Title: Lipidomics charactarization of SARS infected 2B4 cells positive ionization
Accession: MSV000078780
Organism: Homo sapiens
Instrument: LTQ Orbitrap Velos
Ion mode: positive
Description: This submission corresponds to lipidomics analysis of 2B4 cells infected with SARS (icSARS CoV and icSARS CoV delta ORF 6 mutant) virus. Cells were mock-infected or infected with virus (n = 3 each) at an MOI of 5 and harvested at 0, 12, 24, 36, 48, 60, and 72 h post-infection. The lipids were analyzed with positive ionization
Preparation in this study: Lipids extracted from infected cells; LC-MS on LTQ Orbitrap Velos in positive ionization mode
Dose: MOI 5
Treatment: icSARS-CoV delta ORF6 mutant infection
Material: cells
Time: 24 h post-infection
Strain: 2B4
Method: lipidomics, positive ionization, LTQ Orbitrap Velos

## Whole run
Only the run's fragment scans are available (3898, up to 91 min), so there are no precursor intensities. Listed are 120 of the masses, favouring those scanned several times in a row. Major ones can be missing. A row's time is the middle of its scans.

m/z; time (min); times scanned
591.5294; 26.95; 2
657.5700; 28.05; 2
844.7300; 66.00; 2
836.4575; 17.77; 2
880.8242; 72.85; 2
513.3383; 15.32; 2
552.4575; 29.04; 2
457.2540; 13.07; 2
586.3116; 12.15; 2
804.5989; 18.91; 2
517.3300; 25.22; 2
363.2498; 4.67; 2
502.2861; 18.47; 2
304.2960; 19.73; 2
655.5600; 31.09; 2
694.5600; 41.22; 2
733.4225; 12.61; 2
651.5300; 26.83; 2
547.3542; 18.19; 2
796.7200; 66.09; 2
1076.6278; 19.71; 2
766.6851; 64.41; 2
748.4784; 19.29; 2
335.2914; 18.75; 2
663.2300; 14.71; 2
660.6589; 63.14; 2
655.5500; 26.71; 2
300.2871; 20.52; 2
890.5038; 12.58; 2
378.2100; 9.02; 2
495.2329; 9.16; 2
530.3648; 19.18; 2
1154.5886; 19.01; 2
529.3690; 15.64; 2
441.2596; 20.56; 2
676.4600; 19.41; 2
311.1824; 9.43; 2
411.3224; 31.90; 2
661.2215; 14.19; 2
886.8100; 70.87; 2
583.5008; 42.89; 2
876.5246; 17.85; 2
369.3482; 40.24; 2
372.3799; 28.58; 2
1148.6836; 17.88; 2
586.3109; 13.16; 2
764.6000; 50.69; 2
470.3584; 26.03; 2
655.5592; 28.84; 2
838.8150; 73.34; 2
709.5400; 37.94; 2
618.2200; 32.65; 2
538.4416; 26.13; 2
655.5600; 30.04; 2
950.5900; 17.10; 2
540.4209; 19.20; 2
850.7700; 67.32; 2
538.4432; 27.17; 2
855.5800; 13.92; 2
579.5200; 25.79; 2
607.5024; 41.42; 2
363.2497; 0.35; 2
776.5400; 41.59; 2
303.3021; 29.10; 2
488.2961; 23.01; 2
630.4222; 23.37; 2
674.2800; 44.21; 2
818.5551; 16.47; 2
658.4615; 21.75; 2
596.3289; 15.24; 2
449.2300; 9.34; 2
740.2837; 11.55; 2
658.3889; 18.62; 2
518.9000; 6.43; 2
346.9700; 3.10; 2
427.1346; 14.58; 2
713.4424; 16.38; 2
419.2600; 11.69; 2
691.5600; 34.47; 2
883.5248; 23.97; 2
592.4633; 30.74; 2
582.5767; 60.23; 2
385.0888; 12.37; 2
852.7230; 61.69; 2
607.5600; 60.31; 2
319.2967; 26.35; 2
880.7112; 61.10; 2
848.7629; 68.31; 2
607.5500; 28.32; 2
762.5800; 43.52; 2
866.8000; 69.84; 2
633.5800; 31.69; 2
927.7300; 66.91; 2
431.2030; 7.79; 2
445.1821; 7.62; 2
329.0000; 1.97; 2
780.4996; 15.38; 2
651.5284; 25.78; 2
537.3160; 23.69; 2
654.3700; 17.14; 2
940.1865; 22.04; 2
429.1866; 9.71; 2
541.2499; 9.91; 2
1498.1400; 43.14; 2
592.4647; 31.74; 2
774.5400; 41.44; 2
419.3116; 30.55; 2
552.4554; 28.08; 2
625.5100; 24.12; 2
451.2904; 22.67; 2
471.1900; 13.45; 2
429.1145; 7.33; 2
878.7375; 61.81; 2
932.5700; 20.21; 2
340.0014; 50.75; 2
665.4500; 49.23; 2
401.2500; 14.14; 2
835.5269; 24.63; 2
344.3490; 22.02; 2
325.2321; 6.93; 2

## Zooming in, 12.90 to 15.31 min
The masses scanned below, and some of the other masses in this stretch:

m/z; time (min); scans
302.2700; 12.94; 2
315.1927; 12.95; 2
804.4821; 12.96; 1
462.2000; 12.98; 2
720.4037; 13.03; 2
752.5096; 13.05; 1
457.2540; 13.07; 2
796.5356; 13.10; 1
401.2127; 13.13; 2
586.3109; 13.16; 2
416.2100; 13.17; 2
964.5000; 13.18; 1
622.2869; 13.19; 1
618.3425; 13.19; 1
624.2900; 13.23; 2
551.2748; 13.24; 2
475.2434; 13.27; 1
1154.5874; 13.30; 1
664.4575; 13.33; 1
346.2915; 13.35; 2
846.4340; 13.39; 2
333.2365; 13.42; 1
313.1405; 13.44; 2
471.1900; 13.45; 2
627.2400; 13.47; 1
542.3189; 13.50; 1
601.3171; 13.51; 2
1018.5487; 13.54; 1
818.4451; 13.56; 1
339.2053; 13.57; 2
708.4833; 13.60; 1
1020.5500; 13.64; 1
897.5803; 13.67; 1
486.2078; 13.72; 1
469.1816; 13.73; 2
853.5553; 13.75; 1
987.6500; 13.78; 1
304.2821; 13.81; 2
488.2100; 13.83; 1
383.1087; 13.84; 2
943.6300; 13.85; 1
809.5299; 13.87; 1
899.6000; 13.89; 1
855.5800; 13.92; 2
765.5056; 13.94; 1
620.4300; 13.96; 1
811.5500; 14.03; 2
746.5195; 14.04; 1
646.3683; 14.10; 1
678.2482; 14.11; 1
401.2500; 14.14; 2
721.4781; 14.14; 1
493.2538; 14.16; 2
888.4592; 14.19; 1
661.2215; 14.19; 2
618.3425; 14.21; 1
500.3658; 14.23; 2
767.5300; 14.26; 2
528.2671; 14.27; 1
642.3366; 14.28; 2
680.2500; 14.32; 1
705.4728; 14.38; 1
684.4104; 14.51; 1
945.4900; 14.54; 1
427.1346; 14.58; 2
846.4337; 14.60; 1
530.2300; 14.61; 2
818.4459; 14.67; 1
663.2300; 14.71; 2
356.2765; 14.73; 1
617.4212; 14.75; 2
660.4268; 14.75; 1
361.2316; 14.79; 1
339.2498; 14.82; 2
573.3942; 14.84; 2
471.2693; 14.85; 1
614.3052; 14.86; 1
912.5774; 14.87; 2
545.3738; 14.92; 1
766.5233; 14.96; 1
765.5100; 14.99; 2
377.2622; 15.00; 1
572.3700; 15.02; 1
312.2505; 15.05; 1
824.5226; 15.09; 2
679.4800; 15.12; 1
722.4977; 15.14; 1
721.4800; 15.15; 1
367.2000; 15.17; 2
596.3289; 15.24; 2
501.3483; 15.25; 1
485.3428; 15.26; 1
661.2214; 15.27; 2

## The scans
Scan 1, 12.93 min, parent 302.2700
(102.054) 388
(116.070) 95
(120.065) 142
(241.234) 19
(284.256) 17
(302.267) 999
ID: Small ions: 120.065 C4H10NO3+, 116.070 C5H10NO2+, 102.054 C4H8NO2+.

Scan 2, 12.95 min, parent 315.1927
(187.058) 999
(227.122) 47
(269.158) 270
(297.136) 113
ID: The ion is C20H27O3+. A better scan would help confirm this. Much of the strong signal is not assigned to this ion.

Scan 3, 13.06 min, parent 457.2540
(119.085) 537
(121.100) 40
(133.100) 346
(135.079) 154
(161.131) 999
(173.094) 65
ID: Best ion formula, uncertain: C27H37O6+. A better scan would help confirm this. (p = 0.69).
Peaks:
119.085 C9H11+
121.100 C9H13+
133.100 C10H13+
135.079 C9H11O+
161.131 C12H17+
173.094 C12H13O+

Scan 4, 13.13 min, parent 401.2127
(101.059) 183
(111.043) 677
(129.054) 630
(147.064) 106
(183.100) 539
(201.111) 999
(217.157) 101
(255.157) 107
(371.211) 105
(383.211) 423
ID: The ion is C20H33O8+. (p = 1.00). Likely class: Carboxylic acids and derivatives.
Peaks:
101.059 C5H9O2+
111.043 C6H7O2+
129.054 C6H9O3+
147.064 C6H11O4+
183.100 C10H15O3+
201.111 C10H17O4+
217.157 C15H21O+
255.157 C14H23O4+

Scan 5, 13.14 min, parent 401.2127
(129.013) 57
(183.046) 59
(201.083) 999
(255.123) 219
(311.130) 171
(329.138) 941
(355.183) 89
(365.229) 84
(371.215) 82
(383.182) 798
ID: The ion is C20H33O8+. A better scan would help confirm this. Much of the strong signal is not assigned to this ion.

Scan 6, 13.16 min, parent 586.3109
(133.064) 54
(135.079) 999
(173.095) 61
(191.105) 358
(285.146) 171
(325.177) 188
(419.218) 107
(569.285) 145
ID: Ion C36H44NO6+, likely [M+NH4]+ of C36H40O6; structure open. (p = 0.95). Likely class: Benzene and substituted derivatives.
Peaks:
133.064 C9H9O+
135.079 C9H11O+
173.095 C12H13O+
191.105 C12H15O2+
285.146 C18H21O3+
325.177 C21H25O3+
419.218 C27H31O4+
569.285 C36H41O6+ (NH3 lost)
Chance of each structure for C36H40O6 [M+NH4]+:
CC(C)(c1ccc(O)cc1)c1ccc(OCC(O)COc2ccc(C(C)(C)c3ccc(OCC4CO4)cc3)cc2)cc1 (0.22)
CC1(C)c2ccc(cc2)OCC(O)COc2ccc(cc2)C(C)(C)c2ccc(cc2)OCC(O)COc2ccc1cc2 (0.22)
not listed (0.56)

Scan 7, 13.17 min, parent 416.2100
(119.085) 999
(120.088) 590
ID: Best ion formula, uncertain: C17H30N5O7+. This spectrum alone may not be enough to confirm it. (p = 0.58).
Peaks:
119.085 C9H11+

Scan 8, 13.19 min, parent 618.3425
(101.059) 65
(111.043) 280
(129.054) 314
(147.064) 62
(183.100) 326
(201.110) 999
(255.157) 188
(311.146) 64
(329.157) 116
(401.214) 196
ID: [M+NH4]+ of C30H48O12: (AA-BD)3 cyclic, O=C1CCCCC(=O)OCCCCOC(=O)CCCCC(=O)OCCCCOC(=O)CCCCC(=O)OCCCCO1, or an isomer much like it. (p = 0.93). Likely class: Carboxylic acids and derivatives.
Peaks:
101.059 C5H9O2+
111.043 C6H7O2+
129.054 C6H9O3+
147.064 C6H11O4+
183.100 C10H15O3+
201.110 C10H17O4+
255.157 C14H23O4+
311.146 C16H23O6+
329.157 C16H25O7+
401.214 C20H33O8+
Chance of each structure for C30H48O12 [M+NH4]+:
(AA-BD)3 cyclic, O=C1CCCCC(=O)OCCCCOC(=O)CCCCC(=O)OCCCCOC(=O)CCCCC(=O)OCCCCO1 (0.41)
not listed (0.59)

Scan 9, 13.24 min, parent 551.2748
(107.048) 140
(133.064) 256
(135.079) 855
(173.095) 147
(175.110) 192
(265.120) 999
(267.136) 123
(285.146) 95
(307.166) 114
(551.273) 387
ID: Formula candidates: C36H39O5+ 0.65. Assuming C36H39O5+: assigned product ions: 307.166 C21H23O2+, 285.146 C18H21O3+, 267.136 C18H19O2+, 265.120 C18H17O2+, 175.110 C12H15O+, 173.095 C12H13O+, 135.079 C9H11O+, 133.064 C9H9O+, 107.048 C7H7O+.

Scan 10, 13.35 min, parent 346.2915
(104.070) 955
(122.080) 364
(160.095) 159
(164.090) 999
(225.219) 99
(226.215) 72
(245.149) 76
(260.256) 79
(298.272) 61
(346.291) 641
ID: The ion is C19H40NO4+. (p = 0.94).
Peaks:
104.070 C4H10NO2+
122.080 C4H12NO3+
160.095 C7H14NO3+
164.090 C6H14NO4+
225.219 C15H29O+
226.215 C14H28NO+
260.256 C15H34NO2+ (C4H6O2 lost)
298.272 C18H36NO2+ (CH4O2 lost)
346.291 precursor

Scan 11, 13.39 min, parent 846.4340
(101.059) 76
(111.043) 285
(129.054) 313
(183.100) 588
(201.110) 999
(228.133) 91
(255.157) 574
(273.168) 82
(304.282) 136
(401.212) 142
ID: Small ions: 129.054 C6H9O3+, 111.043 C6H7O2+, 101.059 C5H9O2+.

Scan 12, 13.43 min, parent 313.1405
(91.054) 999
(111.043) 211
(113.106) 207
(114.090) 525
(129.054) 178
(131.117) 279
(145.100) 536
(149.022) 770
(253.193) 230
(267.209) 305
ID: Ion C19H21O4+, likely [M+H]+ of C19H20O4; structure open. (p = 0.79). Likely class: Benzene and substituted derivatives.
Peaks:
91.054 C7H7+
111.043 C6H7O2+
129.054 C6H9O3+
145.100 C11H13+
149.022 C8H5O3+
Chance of each structure for C19H20O4 [M+H]+:
Benzyl butyl phthalate, CCCCOC(=O)c1ccccc1C(=O)OCc1ccccc1 (0.18)
2-(1-phenylpentoxycarbonyl)benzoic acid, CCCCC(OC(=O)c1ccccc1C(=O)O)c1ccccc1 (0.04)
not listed (0.78)

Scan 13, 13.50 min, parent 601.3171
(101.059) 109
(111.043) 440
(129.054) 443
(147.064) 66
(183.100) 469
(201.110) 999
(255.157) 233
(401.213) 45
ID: [M+H]+ of C30H48O12; probably (AA-BD)3 cyclic, O=C1CCCCC(=O)OCCCCOC(=O)CCCCC(=O)OCCCCOC(=O)CCCCC(=O)OCCCCO1 or a near isomer. (p = 0.77).
Peaks:
101.059 C5H9O2+
111.043 C6H7O2+
129.054 C6H9O3+
147.064 C6H11O4+
183.100 C10H15O3+
201.110 C10H17O4+
255.157 C14H23O4+
401.213 C20H33O8+
Chance of each structure for C30H48O12 [M+H]+:
(AA-BD)3 cyclic, O=C1CCCCC(=O)OCCCCOC(=O)CCCCC(=O)OCCCCOC(=O)CCCCC(=O)OCCCCO1 (0.40)
not listed (0.60)

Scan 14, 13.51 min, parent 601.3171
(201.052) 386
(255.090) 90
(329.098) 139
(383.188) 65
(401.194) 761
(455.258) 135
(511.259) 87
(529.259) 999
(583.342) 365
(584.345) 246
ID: The ion is C30H49O12+. A better scan would help confirm this. Much of the strong signal is not assigned to this ion.

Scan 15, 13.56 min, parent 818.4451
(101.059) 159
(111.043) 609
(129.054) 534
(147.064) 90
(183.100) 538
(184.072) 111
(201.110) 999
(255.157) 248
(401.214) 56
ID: Ion C40H68NO16+, likely [M+NH4]+ of C40H64O16; structure open. (p = 0.72).
Peaks:
101.059 C5H9O2+
111.043 C6H7O2+
129.054 C6H9O3+
147.064 C6H11O4+
183.100 C10H15O3+
201.110 C10H17O4+
255.157 C14H23O4+
401.214 C20H33O8+
Chance of each structure for C40H64O16 [M+NH4]+:
O=C1CCCCC(=O)OCCCCOC(=O)CCCCC(=O)OCCCCOC(=O)CCCCC(=O)OCCCCOC(=O)CCCCC(=O)OCCCCO1 (0.36)
not listed (0.64)

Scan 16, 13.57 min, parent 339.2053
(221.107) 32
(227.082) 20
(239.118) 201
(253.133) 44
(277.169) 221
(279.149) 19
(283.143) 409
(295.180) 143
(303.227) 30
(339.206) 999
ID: Losses from the precursor: C4H8 to 283.143. Formula candidates: C19H32O3P+ 0.37; C20H32ClO2+ 0.24.

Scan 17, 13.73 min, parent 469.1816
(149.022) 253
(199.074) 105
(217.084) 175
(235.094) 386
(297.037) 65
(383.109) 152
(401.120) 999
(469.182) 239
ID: Best ion formula, uncertain: C26H29O8+. (p = 0.76).
Peaks:
149.022 C8H5O3+
199.074 C13H11O2+
217.084 C13H13O3+
235.094 C13H15O4+
297.037 C16H9O6+
383.109 C21H19O7+ (C5H10O lost)
401.120 C21H21O8+ (C5H8 lost)
469.182 precursor

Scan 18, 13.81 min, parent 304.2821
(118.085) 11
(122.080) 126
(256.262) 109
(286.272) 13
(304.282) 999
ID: Tentatively N,N-bis(2-hydroxyethyl)tridecan-1-amine oxide, CCCCCCCCCCCCC[N+]([O-])(CCO)CCO or a related isomer (C17H37NO3, [M+H]+). (p = 0.52). Likely class: Organonitrogen compounds.
Peaks:
118.085 C5H12NO2+
122.080 C4H12NO3+
256.262 C16H34NO+ (CH4O2 lost)
286.272 C17H36NO2+ (H2O lost)
304.282 precursor
Chance of each structure for C17H37NO3 [M+H]+:
N,N-bis(2-hydroxyethyl)tridecan-1-amine oxide, CCCCCCCCCCCCC[N+]([O-])(CCO)CCO (0.39)
not listed (0.61)

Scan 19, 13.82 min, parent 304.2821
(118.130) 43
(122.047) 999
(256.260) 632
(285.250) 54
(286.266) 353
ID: Best ion formula, uncertain: C17H38NO3+. A better scan would help confirm this. Much of the strong signal is not assigned to this ion.

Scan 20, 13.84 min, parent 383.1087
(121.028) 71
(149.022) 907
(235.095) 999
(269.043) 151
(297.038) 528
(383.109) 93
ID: Best ion formula, uncertain: C21H19O7+. (p = 0.64).
Peaks:
121.028 C7H5O2+
149.022 C8H5O3+
235.095 C13H15O4+
269.043 C15H9O5+
297.038 C16H9O6+ (C5H10O lost)
383.109 precursor

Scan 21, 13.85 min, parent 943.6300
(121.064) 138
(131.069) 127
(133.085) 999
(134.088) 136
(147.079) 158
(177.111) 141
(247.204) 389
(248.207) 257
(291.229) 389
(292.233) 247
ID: Small ions: 133.085 C6H13O3+, 131.069 C6H11O3+, 121.064 C8H9O+.

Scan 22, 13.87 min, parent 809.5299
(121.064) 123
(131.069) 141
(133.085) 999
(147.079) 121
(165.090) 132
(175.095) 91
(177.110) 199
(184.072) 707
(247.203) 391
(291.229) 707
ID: Small ions: 133.085 C6H13O3+, 131.069 C6H11O3+, 121.064 C8H9O+.

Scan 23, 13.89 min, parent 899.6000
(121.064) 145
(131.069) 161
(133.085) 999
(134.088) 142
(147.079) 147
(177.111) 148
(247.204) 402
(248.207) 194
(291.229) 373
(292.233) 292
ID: Small ions: 133.085 C6H13O3+, 131.069 C6H11O3+, 121.064 C8H9O+.

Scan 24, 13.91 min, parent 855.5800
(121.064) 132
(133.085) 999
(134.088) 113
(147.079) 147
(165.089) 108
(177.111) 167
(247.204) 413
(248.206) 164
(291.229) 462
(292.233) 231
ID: Small ions: 133.085 C6H13O3+, 121.064 C8H9O+.

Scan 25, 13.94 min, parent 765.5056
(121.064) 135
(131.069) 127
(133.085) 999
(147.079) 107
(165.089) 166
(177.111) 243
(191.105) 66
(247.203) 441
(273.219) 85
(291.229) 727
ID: Best ion formula, uncertain: C38H73N2O13+. (p = 0.56).
Peaks:
121.064 C8H9O+
131.069 C6H11O3+
133.085 C6H13O3+
147.079 C10H11O+
165.089 C10H13O2+
177.111 C8H17O4+
191.105 C12H15O2+
247.203 C17H27O+
273.219 C19H29O+
291.229 C19H31O2+

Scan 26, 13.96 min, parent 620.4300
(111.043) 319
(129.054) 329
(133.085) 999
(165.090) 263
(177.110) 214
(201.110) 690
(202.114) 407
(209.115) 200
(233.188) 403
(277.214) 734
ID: Ion C32H62NO10+, likely [M+NH4]+ of C32H58O10; structure open. A better scan would help confirm this. (p = 0.76).
Peaks:
111.043 C6H7O2+
129.054 C6H9O3+
133.085 C6H13O3+
165.090 C10H13O2+
177.110 C8H17O4+
201.110 C10H17O4+
209.115 C12H17O3+
233.188 C16H25O+
277.214 C18H29O2+

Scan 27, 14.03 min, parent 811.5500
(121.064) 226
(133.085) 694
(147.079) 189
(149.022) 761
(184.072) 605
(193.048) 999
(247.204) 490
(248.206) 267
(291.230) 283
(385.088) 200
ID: Small ions: 133.085 C6H13O3+, 121.064 C8H9O+.

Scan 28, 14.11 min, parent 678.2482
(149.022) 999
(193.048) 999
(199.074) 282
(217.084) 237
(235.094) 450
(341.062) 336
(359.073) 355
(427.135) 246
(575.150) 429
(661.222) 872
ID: Ion C36H40NO12+, likely [M+NH4]+ of C36H36O12; structure open. (p = 0.71).
Peaks:
149.022 C8H5O3+
193.048 C10H9O4+
199.074 C13H11O2+
217.084 C13H13O3+
235.094 C13H15O4+
341.062 C18H13O7+
359.073 C18H15O8+
427.135 C23H23O8+
575.150 C31H27O11+
661.222 C36H37O12+ (NH3 lost)
Chance of each structure for C36H36O12 [M+NH4]+:
CC1(C)COC(=O)c2ccc(cc2)C(=O)OCCOC(=O)c2ccc(cc2)C(=O)OCC(C)(C)COC(=O)c2ccc(cc2)C(=O)OC1 (in silico) (0.06)
CC1(C)COC(=O)c2cccc(c2)C(=O)OCCOC(=O)c2cccc(c2)C(=O)OCC(C)(C)COC(=O)c2cccc(c2)C(=O)OC1 (in silico) (0.05)
not listed (0.89)

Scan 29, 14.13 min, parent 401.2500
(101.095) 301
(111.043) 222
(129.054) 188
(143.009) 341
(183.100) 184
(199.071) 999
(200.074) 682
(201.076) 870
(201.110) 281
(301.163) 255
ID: Small ions: 129.054 C6H9O3+, 111.043 C6H7O2+, 101.095 C6H13O+.

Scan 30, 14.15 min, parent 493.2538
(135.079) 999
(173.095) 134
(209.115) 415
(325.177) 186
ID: The ion is C30H37O6+. (p = 0.99). Likely class: Benzene and substituted derivatives.
Peaks:
135.079 C9H11O+
173.095 C12H13O+
209.115 C12H17O3+
325.177 C21H25O3+

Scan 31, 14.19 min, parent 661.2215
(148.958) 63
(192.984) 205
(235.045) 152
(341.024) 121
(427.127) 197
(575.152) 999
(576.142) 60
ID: Elutes with scan 28, and the two masses fit one molecule, C36H36O12, as [M+NH4]+ there and [M+H]+ here. The ion is then C36H37O12+.

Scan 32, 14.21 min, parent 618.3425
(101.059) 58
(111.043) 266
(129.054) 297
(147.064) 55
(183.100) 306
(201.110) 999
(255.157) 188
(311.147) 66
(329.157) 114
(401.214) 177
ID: [M+NH4]+ of C30H48O12: (AA-BD)3 cyclic, O=C1CCCCC(=O)OCCCCOC(=O)CCCCC(=O)OCCCCOC(=O)CCCCC(=O)OCCCCO1, or an isomer much like it. (p = 0.93). Likely class: Carboxylic acids and derivatives.
Peaks:
101.059 C5H9O2+
111.043 C6H7O2+
129.054 C6H9O3+
147.064 C6H11O4+
183.100 C10H15O3+
201.110 C10H17O4+
255.157 C14H23O4+
311.147 C16H23O6+
329.157 C16H25O7+
401.214 C20H33O8+
Chance of each structure for C30H48O12 [M+NH4]+:
(AA-BD)3 cyclic, O=C1CCCCC(=O)OCCCCOC(=O)CCCCC(=O)OCCCCOC(=O)CCCCC(=O)OCCCCO1 (0.41)
not listed (0.59)

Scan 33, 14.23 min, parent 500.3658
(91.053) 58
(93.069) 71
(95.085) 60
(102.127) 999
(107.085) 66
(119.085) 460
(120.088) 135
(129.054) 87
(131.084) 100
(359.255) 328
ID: Small ions: 131.084 C10H11+, 129.054 C6H9O3+, 119.085 C9H11+, 107.085 C8H11+, 102.127 C6H16N+, 95.085 C7H11+, 93.069 C7H9+, 91.053 C7H7+.

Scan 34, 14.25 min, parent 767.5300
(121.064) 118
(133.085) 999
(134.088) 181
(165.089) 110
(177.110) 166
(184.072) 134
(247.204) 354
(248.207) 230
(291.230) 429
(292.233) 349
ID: Small ions: 133.085 C6H13O3+, 121.064 C8H9O+.

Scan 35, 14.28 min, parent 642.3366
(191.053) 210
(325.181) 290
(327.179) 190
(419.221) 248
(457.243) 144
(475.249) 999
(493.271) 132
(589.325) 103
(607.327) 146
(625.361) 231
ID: The ion is C39H48NO7+. A better scan would help confirm this.

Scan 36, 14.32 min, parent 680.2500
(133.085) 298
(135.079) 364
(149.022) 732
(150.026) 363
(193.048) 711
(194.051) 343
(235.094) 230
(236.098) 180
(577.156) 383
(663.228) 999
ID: Small ions: 135.079 C9H11O+, 133.085 C6H13O3+.

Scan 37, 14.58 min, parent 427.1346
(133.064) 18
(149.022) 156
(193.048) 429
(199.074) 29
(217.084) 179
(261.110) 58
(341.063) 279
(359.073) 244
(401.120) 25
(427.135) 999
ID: Best ion formula, uncertain: C23H23O8+. (p = 0.82).
Peaks:
133.064 C9H9O+
149.022 C8H5O3+
193.048 C10H9O4+
199.074 C13H11O2+
217.084 C13H13O3+
261.110 C15H17O4+
341.063 C18H13O7+ (C5H10O lost)
359.073 C18H15O8+ (C5H8 lost)
401.120 C21H21O8+ (C2H2 lost)
427.135 precursor

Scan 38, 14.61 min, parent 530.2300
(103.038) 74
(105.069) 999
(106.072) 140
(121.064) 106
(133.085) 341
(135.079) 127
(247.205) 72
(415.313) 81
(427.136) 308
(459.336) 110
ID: Small ions: 135.079 C9H11O+, 133.085 C6H13O3+, 121.064 C8H9O+, 105.069 C8H9+, 103.038 C4H7O3+.

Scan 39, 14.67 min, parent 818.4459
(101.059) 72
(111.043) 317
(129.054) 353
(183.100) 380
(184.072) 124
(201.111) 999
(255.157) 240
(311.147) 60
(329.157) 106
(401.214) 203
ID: Ion C40H68NO16+, likely [M+NH4]+ of C40H64O16; structure open. (p = 0.73).
Peaks:
101.059 C5H9O2+
111.043 C6H7O2+
129.054 C6H9O3+
183.100 C10H15O3+
201.111 C10H17O4+
255.157 C14H23O4+
311.147 C16H23O6+
329.157 C16H25O7+
401.214 C20H33O8+
Chance of each structure for C40H64O16 [M+NH4]+:
O=C1CCCCC(=O)OCCCCOC(=O)CCCCC(=O)OCCCCOC(=O)CCCCC(=O)OCCCCOC(=O)CCCCC(=O)OCCCCO1 (0.36)
not listed (0.64)

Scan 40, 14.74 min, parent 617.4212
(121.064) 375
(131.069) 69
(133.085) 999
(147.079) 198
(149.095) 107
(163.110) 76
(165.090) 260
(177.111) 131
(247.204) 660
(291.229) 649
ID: [M+H]+ of Nonoxynol-9 (C33H60O10); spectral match. c1(CCCCCCCCC)ccc(OCCOCCOCCOCCOCCOCCOCCOCCOCCO)cc1. Class: Benzenoids / Phenol ethers.
Peaks:
121.064 C8H9O+
133.085 C6H13O3+
147.079 C10H11O+
149.095 C10H13O+
165.090 C10H13O2+
177.111 C8H17O4+
247.204 C17H27O+
291.229 C19H31O2+

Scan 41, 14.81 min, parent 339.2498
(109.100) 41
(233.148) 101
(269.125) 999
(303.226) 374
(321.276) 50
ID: The ion is C20H35O4+. Another ion of the same compound would help confirm this.

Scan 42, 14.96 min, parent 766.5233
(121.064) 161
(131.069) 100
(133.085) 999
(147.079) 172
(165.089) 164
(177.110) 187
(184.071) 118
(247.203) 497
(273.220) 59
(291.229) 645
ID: Tentatively CCCCCCCCCc1ccc(OCCOCCOCCOCCOCCOCCOCCOCCOCCOCCOCCOCCO)cc1 or a related isomer (C39H72O13, [M+NH4]+). (p = 0.52). Likely class: Phenol ethers.
Peaks:
121.064 C8H9O+
131.069 C6H11O3+
133.085 C6H13O3+
147.079 C10H11O+
165.089 C10H13O2+
177.110 C8H17O4+
247.203 C17H27O+
273.220 C19H29O+
291.229 C19H31O2+
Chance of each structure for C39H72O13 [M+NH4]+:
CCCCCCCCCc1ccc(OCCOCCOCCOCCOCCOCCOCCOCCOCCOCCOCCOCCO)cc1 (0.32)
CCC(C)CCC(CC)c1ccc(OCCOCCOCCOCCOCCOCCOCCOCCOCCOCCOCCOCCO)cc1 (0.04)
CCCCCCC(C)(C)c1ccc(OCCOCCOCCOCCOCCOCCOCCOCCOCCOCCOCCOCCO)cc1 (0.03)
not listed (0.61)

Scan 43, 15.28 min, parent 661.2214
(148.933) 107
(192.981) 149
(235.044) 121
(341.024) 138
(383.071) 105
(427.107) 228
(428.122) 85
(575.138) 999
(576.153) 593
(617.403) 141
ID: Best ion formula, uncertain: C36H37O12+. A better scan would help confirm this. Much of the strong signal is not assigned to this ion.

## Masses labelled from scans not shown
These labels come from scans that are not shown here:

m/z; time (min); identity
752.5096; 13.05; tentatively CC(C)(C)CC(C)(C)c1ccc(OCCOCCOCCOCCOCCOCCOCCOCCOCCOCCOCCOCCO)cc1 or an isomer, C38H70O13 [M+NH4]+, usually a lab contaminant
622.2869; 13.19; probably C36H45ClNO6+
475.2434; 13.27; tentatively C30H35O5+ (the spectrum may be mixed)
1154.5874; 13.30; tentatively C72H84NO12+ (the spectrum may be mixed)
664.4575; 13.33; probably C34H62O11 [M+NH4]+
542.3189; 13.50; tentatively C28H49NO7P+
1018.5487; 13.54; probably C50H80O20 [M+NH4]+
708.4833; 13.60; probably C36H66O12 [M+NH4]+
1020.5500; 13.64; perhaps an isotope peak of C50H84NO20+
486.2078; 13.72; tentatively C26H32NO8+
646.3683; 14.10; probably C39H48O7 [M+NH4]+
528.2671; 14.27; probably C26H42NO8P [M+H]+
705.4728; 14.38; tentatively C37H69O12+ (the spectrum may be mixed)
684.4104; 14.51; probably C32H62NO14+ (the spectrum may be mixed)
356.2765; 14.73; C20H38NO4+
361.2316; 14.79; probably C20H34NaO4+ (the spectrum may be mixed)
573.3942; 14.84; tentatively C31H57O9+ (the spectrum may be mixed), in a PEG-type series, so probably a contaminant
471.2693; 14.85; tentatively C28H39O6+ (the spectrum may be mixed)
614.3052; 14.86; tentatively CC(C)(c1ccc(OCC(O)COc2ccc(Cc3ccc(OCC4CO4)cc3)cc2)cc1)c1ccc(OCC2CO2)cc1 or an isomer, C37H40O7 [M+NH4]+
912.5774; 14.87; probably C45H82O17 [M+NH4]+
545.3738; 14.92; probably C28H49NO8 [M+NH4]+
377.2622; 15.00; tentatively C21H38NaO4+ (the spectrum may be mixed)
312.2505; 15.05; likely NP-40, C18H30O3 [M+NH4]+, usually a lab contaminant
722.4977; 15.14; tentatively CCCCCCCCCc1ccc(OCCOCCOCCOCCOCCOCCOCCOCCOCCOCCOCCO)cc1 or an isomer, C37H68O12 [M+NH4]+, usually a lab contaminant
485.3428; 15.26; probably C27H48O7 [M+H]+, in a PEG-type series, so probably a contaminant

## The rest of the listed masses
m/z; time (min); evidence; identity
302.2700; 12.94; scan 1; unknown
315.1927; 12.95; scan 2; probably C20H27O3+ (the spectrum may be mixed)
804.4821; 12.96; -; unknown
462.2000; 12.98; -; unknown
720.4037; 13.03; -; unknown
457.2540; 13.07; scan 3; tentatively C27H37O6+
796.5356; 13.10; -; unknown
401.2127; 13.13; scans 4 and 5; C20H33O8+
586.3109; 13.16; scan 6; probably C36H40O6 [M+NH4]+
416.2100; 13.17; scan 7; tentatively C17H30N5O7+
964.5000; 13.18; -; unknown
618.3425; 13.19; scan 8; (AA-BD)3 cyclic or an isomer, C30H48O12 [M+NH4]+, usually a lab contaminant
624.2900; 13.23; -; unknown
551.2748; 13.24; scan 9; unknown
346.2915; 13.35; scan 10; C19H40NO4+
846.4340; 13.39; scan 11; unknown
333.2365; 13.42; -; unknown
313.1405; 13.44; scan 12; probably C19H20O4 [M+H]+
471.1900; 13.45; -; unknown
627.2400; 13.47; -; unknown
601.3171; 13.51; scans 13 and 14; likely (AA-BD)3 cyclic or an isomer, C30H48O12 [M+H]+, usually a lab contaminant
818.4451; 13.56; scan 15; probably C40H64O16 [M+NH4]+
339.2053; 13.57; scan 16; unknown
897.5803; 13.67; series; likely a PEG-type polymer or detergent, one of a series with steps of C2H4O
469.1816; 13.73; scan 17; tentatively C26H29O8+
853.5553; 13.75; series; likely a PEG-type polymer or detergent, one of a series with steps of C2H4O
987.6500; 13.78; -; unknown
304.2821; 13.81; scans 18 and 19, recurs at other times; tentatively N,N-bis(2-hydroxyethyl)tridecan-1-amine oxide or an isomer, C17H37NO3 [M+H]+, usually a lab contaminant (perhaps background, or a peak's tail)
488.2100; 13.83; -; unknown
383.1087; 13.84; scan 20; tentatively C21H19O7+
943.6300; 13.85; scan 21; unknown
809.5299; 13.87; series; likely a PEG-type polymer or detergent, one of a series with steps of C2H4O
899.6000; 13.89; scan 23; unknown
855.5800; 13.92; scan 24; unknown
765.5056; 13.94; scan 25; tentatively C38H73N2O13+
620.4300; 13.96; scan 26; probably C32H58O10 [M+NH4]+
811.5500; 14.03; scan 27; unknown
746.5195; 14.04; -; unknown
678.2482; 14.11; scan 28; probably C36H36O12 [M+NH4]+
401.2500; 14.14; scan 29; unknown
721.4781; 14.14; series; likely a PEG-type polymer or detergent, one of a series with steps of C2H4O
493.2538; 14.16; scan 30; C30H37O6+
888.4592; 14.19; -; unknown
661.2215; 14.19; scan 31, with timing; probably [M+H]+ of the molecule that gives 678.2482 (C36H36O12)
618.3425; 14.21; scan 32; (AA-BD)3 cyclic or an isomer, C30H48O12 [M+NH4]+, usually a lab contaminant
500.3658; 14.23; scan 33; unknown
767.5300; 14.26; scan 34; unknown
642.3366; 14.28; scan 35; probably C39H48NO7+
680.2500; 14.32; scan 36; unknown
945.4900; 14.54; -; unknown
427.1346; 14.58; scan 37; tentatively C23H23O8+
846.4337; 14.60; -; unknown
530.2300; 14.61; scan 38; unknown
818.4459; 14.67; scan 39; probably C40H64O16 [M+NH4]+
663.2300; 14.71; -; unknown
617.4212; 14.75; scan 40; putatively Nonoxynol-9, C33H60O10 [M+H]+, usually a lab contaminant
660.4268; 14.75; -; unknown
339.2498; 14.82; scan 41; probably C20H35O4+
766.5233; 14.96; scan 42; tentatively CCCCCCCCCc1ccc(OCCOCCOCCOCCOCCOCCOCCOCCOCCOCCOCCOCCO)cc1 or an isomer, C39H72O13 [M+NH4]+, usually a lab contaminant
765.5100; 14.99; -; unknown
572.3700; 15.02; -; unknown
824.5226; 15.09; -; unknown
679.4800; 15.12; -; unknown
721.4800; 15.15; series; likely a PEG-type polymer or detergent, one of a series with steps of C2H4O
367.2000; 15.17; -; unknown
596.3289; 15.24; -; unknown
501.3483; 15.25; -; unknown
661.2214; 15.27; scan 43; tentatively C36H37O12+ (the spectrum may be mixed)

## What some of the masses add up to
- At 14.11 min, 2 masses probably come from one molecule, C36H36O12: 678.2482 [M+NH4]+ and 661.2215 [M+H]+.